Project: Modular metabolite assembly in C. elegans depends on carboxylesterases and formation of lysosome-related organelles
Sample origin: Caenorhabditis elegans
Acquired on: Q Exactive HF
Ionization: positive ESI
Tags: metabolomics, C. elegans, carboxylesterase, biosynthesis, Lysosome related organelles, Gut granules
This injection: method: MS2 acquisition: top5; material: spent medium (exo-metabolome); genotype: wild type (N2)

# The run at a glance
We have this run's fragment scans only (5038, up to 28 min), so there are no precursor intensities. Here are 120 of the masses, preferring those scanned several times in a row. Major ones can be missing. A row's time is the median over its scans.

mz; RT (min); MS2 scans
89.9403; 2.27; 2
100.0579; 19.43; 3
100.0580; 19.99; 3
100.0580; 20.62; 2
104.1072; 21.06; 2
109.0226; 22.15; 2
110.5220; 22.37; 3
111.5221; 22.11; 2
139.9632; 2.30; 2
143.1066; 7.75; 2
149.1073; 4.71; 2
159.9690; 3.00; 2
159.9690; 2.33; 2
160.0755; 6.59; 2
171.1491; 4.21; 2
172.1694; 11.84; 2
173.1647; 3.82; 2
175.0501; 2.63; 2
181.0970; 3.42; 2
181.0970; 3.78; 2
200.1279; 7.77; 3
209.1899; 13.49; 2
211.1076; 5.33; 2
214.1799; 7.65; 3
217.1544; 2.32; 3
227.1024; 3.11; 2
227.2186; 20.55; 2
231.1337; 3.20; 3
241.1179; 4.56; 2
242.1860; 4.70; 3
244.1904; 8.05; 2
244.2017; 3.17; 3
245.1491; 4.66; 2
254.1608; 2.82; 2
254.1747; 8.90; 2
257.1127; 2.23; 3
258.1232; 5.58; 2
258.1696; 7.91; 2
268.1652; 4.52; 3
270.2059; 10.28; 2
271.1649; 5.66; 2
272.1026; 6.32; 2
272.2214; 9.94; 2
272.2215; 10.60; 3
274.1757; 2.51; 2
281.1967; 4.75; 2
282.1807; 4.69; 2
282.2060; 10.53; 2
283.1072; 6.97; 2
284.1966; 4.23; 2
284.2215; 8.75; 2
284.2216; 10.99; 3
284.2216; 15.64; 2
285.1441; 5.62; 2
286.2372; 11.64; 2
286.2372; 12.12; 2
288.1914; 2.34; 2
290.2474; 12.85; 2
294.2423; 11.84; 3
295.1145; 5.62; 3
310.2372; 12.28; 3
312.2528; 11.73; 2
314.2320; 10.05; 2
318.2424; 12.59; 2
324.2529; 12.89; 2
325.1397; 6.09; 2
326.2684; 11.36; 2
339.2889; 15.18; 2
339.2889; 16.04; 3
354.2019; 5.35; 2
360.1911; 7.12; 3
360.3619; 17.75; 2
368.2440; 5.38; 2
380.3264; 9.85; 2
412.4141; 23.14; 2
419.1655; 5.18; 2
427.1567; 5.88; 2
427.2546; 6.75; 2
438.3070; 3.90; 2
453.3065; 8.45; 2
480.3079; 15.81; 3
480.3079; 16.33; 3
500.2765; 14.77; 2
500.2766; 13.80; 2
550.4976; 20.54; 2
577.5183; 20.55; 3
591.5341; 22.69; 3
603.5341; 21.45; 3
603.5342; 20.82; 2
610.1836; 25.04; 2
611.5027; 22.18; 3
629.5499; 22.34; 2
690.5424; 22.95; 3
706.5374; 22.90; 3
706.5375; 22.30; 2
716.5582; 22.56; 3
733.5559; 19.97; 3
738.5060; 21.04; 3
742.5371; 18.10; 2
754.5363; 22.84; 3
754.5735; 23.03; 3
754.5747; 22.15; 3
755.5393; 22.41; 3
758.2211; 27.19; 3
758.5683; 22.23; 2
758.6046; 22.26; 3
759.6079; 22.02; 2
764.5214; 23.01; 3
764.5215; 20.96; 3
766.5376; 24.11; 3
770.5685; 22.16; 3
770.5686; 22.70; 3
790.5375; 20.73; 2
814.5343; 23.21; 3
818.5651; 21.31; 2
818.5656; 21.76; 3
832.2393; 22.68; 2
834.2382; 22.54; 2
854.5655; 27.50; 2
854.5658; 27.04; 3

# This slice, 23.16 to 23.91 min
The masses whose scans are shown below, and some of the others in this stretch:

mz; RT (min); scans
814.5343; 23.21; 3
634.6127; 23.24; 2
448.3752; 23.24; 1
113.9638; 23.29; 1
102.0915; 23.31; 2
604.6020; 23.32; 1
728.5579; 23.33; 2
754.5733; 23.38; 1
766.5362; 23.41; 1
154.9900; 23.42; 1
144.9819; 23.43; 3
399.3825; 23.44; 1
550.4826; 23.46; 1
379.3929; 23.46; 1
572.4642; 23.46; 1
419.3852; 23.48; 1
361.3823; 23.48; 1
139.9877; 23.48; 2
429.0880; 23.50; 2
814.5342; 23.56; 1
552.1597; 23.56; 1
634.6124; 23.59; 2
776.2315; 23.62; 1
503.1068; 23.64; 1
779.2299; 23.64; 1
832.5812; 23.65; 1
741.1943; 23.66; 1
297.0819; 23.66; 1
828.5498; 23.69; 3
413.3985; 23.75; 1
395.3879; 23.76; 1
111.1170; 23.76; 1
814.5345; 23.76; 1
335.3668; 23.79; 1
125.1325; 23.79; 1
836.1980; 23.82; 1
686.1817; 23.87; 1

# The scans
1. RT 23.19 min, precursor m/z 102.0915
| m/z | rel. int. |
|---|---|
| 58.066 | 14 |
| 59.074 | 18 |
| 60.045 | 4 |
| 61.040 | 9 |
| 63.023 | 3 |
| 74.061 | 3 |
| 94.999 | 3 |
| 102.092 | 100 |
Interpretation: Tentatively Glycine betaine aldehyde, C[N+](C)(C)CC=O or a related isomer (C5H12NO, [M]+). Estimated probability 0.52.
Fragment ions: 58.066: C3H8N+ | 60.045: C2H6NO+ | 74.061: C3H8NO+ | 102.092: C5H12NO+ (precursor)
Possible structures for C5H12NO [M]+ (probability): 0.29 Glycine betaine aldehyde, C[N+](C)(C)CC=O | 0.03 C=C(O)[N+](C)(C)C (in silico) | 0.68 none of these

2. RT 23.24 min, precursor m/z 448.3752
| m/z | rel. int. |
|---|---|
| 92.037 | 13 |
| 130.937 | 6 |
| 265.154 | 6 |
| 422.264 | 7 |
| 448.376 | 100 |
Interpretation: Composition C26H51NNaO3+; not identified further. This ion alone may not settle the call.

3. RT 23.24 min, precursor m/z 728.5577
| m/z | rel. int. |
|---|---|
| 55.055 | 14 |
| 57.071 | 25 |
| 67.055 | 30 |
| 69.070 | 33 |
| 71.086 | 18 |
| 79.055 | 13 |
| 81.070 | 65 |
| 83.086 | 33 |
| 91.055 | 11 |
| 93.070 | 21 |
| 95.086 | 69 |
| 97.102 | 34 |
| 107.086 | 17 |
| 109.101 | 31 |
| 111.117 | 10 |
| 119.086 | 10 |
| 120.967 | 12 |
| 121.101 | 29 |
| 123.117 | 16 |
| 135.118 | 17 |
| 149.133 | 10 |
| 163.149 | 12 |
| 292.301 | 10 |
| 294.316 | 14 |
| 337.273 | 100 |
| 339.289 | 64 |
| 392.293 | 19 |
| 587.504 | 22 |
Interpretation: Composition C41H79NO7P+; not identified further. Estimated probability 1.00. Class: Glycerophospholipids.
Fragment ions: 55.055: C4H7+ | 57.071: C4H9+ | 67.055: C5H7+ | 69.070: C5H9+ | 71.086: C5H11+ | 79.055: C6H7+ | 81.070: C6H9+ | 83.086: C6H11+ | 91.055: C7H7+ | 93.070: C7H9+ | 95.086: C7H11+ | 97.102: C7H13+ | 107.086: C8H11+ | 109.101: C8H13+ | 111.117: C8H15+ | 119.086: C9H11+ | 121.101: C9H13+ | 123.117: C9H15+ | 135.118: C10H15+ | 149.133: C11H17+ | 163.149: C12H19+ | 292.301: C20H38N+ | 294.316: C20H40N+ | 392.293: C20H43NO4P+ | 587.504: C38H67O4+

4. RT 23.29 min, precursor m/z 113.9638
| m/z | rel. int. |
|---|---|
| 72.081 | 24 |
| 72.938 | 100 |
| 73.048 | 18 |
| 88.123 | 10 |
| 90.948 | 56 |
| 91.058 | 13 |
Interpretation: Likely iron adduct ion: FeC2H4NO+. Estimated probability 0.97.

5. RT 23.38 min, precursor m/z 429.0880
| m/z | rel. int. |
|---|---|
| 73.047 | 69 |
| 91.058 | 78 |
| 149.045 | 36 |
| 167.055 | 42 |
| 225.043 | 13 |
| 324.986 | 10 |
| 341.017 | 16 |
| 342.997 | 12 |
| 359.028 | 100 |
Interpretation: Reads as siloxane background ion. Estimated probability 0.95.

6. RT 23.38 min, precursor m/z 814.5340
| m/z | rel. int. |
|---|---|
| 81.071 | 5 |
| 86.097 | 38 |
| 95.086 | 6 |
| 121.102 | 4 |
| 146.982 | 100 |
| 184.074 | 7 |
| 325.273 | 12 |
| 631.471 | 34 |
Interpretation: Ion C45H78NNaO8P+, likely [M+Na]+ of C45H78NO8P; structure open. Estimated probability 0.85. Class: Glycerophospholipids.
Fragment ions: 81.071: C6H9+ | 86.097: C5H12N+ | 95.086: C7H11+ | 121.102: C9H13+ | 146.982: C2H5NaO4P+

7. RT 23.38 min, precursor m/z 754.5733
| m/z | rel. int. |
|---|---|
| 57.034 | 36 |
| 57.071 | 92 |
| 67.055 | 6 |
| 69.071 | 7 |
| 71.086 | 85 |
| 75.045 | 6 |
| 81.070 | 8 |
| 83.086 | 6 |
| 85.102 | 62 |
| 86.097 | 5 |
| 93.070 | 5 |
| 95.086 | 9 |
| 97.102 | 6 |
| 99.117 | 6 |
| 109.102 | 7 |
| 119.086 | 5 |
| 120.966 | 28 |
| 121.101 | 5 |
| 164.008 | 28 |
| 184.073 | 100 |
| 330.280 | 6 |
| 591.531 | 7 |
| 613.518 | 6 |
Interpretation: Best ion formula, uncertain: C43H81NO7P+. The call may need more than this one scan. Estimated probability 0.52.
Fragment ions: 57.034: C3H5O+ | 57.071: C4H9+ | 67.055: C5H7+ | 69.071: C5H9+ | 71.086: C5H11+ | 75.045: C3H7O2+ | 81.070: C6H9+ | 83.086: C6H11+ | 85.102: C6H13+ | 86.097: C5H12N+ | 93.070: C7H9+ | 95.086: C7H11+ | 97.102: C7H13+ | 99.117: C7H15+ | 109.102: C8H13+ | 119.086: C9H11+ | 121.101: C9H13+ | 184.073: C5H15NO4P+ | 330.280: C22H36NO+

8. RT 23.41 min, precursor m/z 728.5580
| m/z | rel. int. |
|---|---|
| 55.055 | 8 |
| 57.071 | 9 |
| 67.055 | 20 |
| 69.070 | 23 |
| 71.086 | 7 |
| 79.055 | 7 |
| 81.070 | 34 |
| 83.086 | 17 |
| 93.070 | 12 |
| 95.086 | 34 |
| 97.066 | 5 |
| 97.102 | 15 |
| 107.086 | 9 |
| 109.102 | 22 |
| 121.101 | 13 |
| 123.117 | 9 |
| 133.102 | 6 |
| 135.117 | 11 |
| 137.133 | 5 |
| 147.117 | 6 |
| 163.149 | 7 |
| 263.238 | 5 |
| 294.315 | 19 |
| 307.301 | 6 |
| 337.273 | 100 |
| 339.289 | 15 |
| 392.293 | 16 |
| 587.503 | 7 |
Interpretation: Composition C41H79NO7P+; not identified further. Estimated probability 1.00. Class: Glycerophospholipids.
Fragment ions: 55.055: C4H7+ | 57.071: C4H9+ | 67.055: C5H7+ | 69.070: C5H9+ | 71.086: C5H11+ | 79.055: C6H7+ | 81.070: C6H9+ | 83.086: C6H11+ | 93.070: C7H9+ | 95.086: C7H11+ | 97.066: C6H9O+ | 97.102: C7H13+ | 107.086: C8H11+ | 109.102: C8H13+ | 121.101: C9H13+ | 123.117: C9H15+ | 133.102: C10H13+ | 135.117: C10H15+ | 137.133: C10H17+ | 147.117: C11H15+ | 163.149: C12H19+ | 263.238: C18H31O+ | 307.301: C21H39O+ | 392.293: C20H43NO4P+

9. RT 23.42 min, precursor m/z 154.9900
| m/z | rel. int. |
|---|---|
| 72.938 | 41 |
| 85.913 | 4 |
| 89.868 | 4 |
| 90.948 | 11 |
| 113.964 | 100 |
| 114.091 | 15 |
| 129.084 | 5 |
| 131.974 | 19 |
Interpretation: Reads as inorganic or metal-containing ion. Estimated probability 0.80.

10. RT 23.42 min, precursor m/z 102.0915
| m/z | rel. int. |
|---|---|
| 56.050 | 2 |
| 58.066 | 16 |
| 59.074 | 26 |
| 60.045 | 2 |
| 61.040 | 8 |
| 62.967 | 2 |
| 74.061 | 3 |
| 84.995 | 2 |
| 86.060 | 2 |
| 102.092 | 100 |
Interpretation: Likely Glycine betaine aldehyde, C[N+](C)(C)CC=O (C5H12NO, [M]+). This scan alone may not settle the call. Estimated probability 0.78.
Fragment ions: 56.050: C3H6N+ | 58.066: C3H8N+ dimethyliminium | 60.045: C2H6NO+ | 74.061: C3H8NO+ | 86.060: C4H8NO+ | 102.092: C5H12NO+ (precursor)
Possible structures for C5H12NO [M]+ (probability): 0.78 Glycine betaine aldehyde, C[N+](C)(C)CC=O | 0.22 none of these

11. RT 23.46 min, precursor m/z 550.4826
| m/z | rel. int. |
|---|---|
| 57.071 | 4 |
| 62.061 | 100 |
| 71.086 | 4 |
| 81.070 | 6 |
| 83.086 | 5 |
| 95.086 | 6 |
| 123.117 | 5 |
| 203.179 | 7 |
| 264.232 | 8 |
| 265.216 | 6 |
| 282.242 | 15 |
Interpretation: Best ion formula, uncertain: C34H64NO4+. Estimated probability 0.65.
Fragment ions: 57.071: C4H9+ | 62.061: C2H8NO+ | 71.086: C5H11+ | 81.070: C6H9+ | 83.086: C6H11+ | 95.086: C7H11+ | 123.117: C9H15+ | 264.232: C17H30NO+

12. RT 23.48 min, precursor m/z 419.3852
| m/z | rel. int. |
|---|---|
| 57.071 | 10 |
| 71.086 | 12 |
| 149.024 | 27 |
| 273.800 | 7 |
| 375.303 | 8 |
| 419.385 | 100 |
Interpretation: Composition C26H52NaO2+; not identified further. This ion alone may not settle the call.

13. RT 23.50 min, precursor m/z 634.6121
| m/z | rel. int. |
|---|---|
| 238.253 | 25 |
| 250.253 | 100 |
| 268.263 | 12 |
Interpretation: Composition C41H80NO3+; not identified further.

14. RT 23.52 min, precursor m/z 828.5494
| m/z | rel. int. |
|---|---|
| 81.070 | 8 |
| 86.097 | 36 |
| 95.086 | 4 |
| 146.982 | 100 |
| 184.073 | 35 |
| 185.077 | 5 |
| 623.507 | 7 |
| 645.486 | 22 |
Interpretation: Ion C46H80NNaO8P+, likely [M+Na]+ of C46H80NO8P; structure open. Estimated probability 0.81. Class: Glycerophospholipids.
Fragment ions: 81.070: C6H9+ | 86.097: C5H12N+ | 95.086: C7H11+ | 146.982: C2H5NaO4P+ | 623.507: C41H67O4+

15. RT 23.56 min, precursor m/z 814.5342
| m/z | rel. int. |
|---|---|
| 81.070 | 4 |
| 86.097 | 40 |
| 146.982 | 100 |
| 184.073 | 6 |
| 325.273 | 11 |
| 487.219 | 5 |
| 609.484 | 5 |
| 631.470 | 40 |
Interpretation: Ion C45H78NNaO8P+, likely [M+Na]+ of C45H78NO8P; structure open. Estimated probability 0.85. Class: Glycerophospholipids.
Fragment ions: 81.070: C6H9+ | 86.097: C5H12N+ | 146.982: C2H5NaO4P+ | 325.273: C18H38NaO3+

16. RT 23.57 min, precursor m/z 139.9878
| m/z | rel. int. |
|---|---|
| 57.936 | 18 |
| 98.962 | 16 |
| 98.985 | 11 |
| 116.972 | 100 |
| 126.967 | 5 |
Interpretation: Reads as inorganic or metal-containing ion. Estimated probability 0.80.

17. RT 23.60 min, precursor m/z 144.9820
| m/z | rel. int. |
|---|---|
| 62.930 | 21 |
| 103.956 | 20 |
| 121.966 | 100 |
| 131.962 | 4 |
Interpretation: Reads as inorganic or metal-containing ion. Estimated probability 0.80.

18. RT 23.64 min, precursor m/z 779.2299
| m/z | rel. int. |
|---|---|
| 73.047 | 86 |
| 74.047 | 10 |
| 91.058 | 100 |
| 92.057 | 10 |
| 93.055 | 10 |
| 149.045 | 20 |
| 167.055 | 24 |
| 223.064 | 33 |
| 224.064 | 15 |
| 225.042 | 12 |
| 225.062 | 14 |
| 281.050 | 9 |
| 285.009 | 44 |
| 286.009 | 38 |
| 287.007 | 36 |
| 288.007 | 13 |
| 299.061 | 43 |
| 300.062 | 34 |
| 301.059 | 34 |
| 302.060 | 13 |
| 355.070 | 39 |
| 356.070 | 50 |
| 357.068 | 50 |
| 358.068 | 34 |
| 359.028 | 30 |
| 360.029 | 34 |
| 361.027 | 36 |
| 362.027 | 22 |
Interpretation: Small ions: 149.045 C5H9O5+, 93.055 C3H9O3+. Formula: undetermined. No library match.

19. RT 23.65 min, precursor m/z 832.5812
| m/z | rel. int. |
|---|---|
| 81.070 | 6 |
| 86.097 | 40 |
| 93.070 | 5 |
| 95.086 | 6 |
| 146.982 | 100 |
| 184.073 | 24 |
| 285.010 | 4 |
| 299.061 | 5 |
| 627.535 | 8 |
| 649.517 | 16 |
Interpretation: Ion C46H84NNaO8P+, likely [M+Na]+ of C46H84NO8P; structure open. Estimated probability 0.82. Class: Glycerophospholipids.
Fragment ions: 81.070: C6H9+ | 86.097: C5H12N+ | 93.070: C7H9+ | 95.086: C7H11+ | 146.982: C2H5NaO4P+

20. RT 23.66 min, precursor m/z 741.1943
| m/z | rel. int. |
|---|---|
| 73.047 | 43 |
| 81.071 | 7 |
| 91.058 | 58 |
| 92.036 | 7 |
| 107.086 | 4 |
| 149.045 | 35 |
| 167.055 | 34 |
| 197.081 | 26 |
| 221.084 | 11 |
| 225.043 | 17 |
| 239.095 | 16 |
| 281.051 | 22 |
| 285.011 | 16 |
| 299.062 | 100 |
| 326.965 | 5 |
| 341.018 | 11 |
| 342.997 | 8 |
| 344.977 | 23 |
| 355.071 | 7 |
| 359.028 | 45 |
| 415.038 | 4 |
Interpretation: Small ions: 149.045 C5H9O5+, 81.071 C6H9+. Formula: undetermined. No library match.

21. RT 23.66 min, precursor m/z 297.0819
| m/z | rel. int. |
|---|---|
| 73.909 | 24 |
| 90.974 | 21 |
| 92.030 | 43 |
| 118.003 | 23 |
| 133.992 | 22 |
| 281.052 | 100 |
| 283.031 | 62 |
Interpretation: [M+Na]+ of C12H13F3N2O2; best candidate, uncertain: Fluzinamide, CNC(=O)N1CC(Oc2cccc(C(F)(F)F)c2)C1. Estimated probability 0.66.
Fragment ions: 92.030: C3H4F2N+ | 133.992: C3F2N2O2+• | 281.052: C11H9F3N2NaO2+
Possible structures for C12H13F3N2O2 [M+Na]+ (probability): 0.66 Fluzinamide, CNC(=O)N1CC(Oc2cccc(C(F)(F)F)c2)C1 | 0.34 none of these

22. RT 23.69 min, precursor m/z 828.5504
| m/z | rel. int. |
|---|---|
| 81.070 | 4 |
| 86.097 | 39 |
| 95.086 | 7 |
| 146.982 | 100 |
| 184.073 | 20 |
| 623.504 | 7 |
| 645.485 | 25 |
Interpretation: Ion C46H80NNaO8P+, likely [M+Na]+ of C46H80NO8P; structure open. Estimated probability 0.81. Class: Glycerophospholipids.
Fragment ions: 81.070: C6H9+ | 86.097: C5H12N+ | 95.086: C7H11+ | 146.982: C2H5NaO4P+

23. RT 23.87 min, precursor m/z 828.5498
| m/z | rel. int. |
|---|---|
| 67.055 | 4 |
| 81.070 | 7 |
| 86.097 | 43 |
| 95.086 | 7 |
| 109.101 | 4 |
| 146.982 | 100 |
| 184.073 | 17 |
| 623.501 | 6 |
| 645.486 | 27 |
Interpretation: Ion C46H80NNaO8P+, likely [M+Na]+ of C46H80NO8P; structure open. Estimated probability 0.87. Class: Glycerophospholipids.
Fragment ions: 67.055: C5H7+ | 81.070: C6H9+ | 86.097: C5H12N+ | 95.086: C7H11+ | 109.101: C8H13+ | 146.982: C2H5NaO4P+

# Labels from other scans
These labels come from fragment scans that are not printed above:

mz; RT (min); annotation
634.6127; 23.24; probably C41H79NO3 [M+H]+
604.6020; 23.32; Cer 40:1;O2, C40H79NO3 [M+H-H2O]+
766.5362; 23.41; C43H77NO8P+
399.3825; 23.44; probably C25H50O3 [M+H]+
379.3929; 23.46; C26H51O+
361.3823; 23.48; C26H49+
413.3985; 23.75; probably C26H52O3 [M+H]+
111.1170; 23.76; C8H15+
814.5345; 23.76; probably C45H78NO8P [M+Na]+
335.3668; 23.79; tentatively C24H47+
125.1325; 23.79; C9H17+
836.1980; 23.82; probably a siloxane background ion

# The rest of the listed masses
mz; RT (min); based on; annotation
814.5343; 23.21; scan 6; probably C45H78NO8P [M+Na]+
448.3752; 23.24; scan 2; probably C26H51NNaO3+
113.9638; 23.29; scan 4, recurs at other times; probably an iron adduct ion (perhaps background, or a peak's tail)
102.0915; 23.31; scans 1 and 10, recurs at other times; likely Glycine betaine aldehyde, C5H12NO [M]+ (perhaps background, or a peak's tail)
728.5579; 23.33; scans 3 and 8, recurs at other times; C41H79NO7P+ (perhaps background, or a peak's tail)
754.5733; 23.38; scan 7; tentatively C43H81NO7P+
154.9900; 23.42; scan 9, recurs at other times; probably an inorganic or metal-containing ion (perhaps background, or a peak's tail)
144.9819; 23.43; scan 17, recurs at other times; probably an inorganic or metal-containing ion (perhaps background, or a peak's tail)
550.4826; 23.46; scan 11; tentatively C34H64NO4+
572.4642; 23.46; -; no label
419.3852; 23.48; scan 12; probably C26H52NaO2+
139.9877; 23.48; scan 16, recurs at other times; probably an inorganic or metal-containing ion (perhaps background, or a peak's tail)
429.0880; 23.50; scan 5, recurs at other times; probably a siloxane background ion (perhaps background, or a peak's tail)
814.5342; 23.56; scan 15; probably C45H78NO8P [M+Na]+
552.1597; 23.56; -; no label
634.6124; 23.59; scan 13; probably C41H80NO3+
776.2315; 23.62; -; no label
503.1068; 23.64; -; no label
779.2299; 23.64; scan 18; no label
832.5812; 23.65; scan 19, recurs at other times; probably C46H84NO8P [M+Na]+ (perhaps background, or a peak's tail)
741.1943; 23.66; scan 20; no label
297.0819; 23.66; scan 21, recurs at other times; tentatively Fluzinamide, C12H13F3N2O2 [M+Na]+ (perhaps background, or a peak's tail)
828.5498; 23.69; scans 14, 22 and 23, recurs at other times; probably C46H80NO8P [M+Na]+ (perhaps background, or a peak's tail)
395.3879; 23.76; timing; probably [M+H-H2O]+ of the molecule that gives 413.3985 (C26H52O3)
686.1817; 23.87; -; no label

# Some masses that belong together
- At 23.75 min, 2 masses probably come from one molecule, C26H52O3: 413.3985 [M+H]+ and 395.3879 [M+H-H2O]+.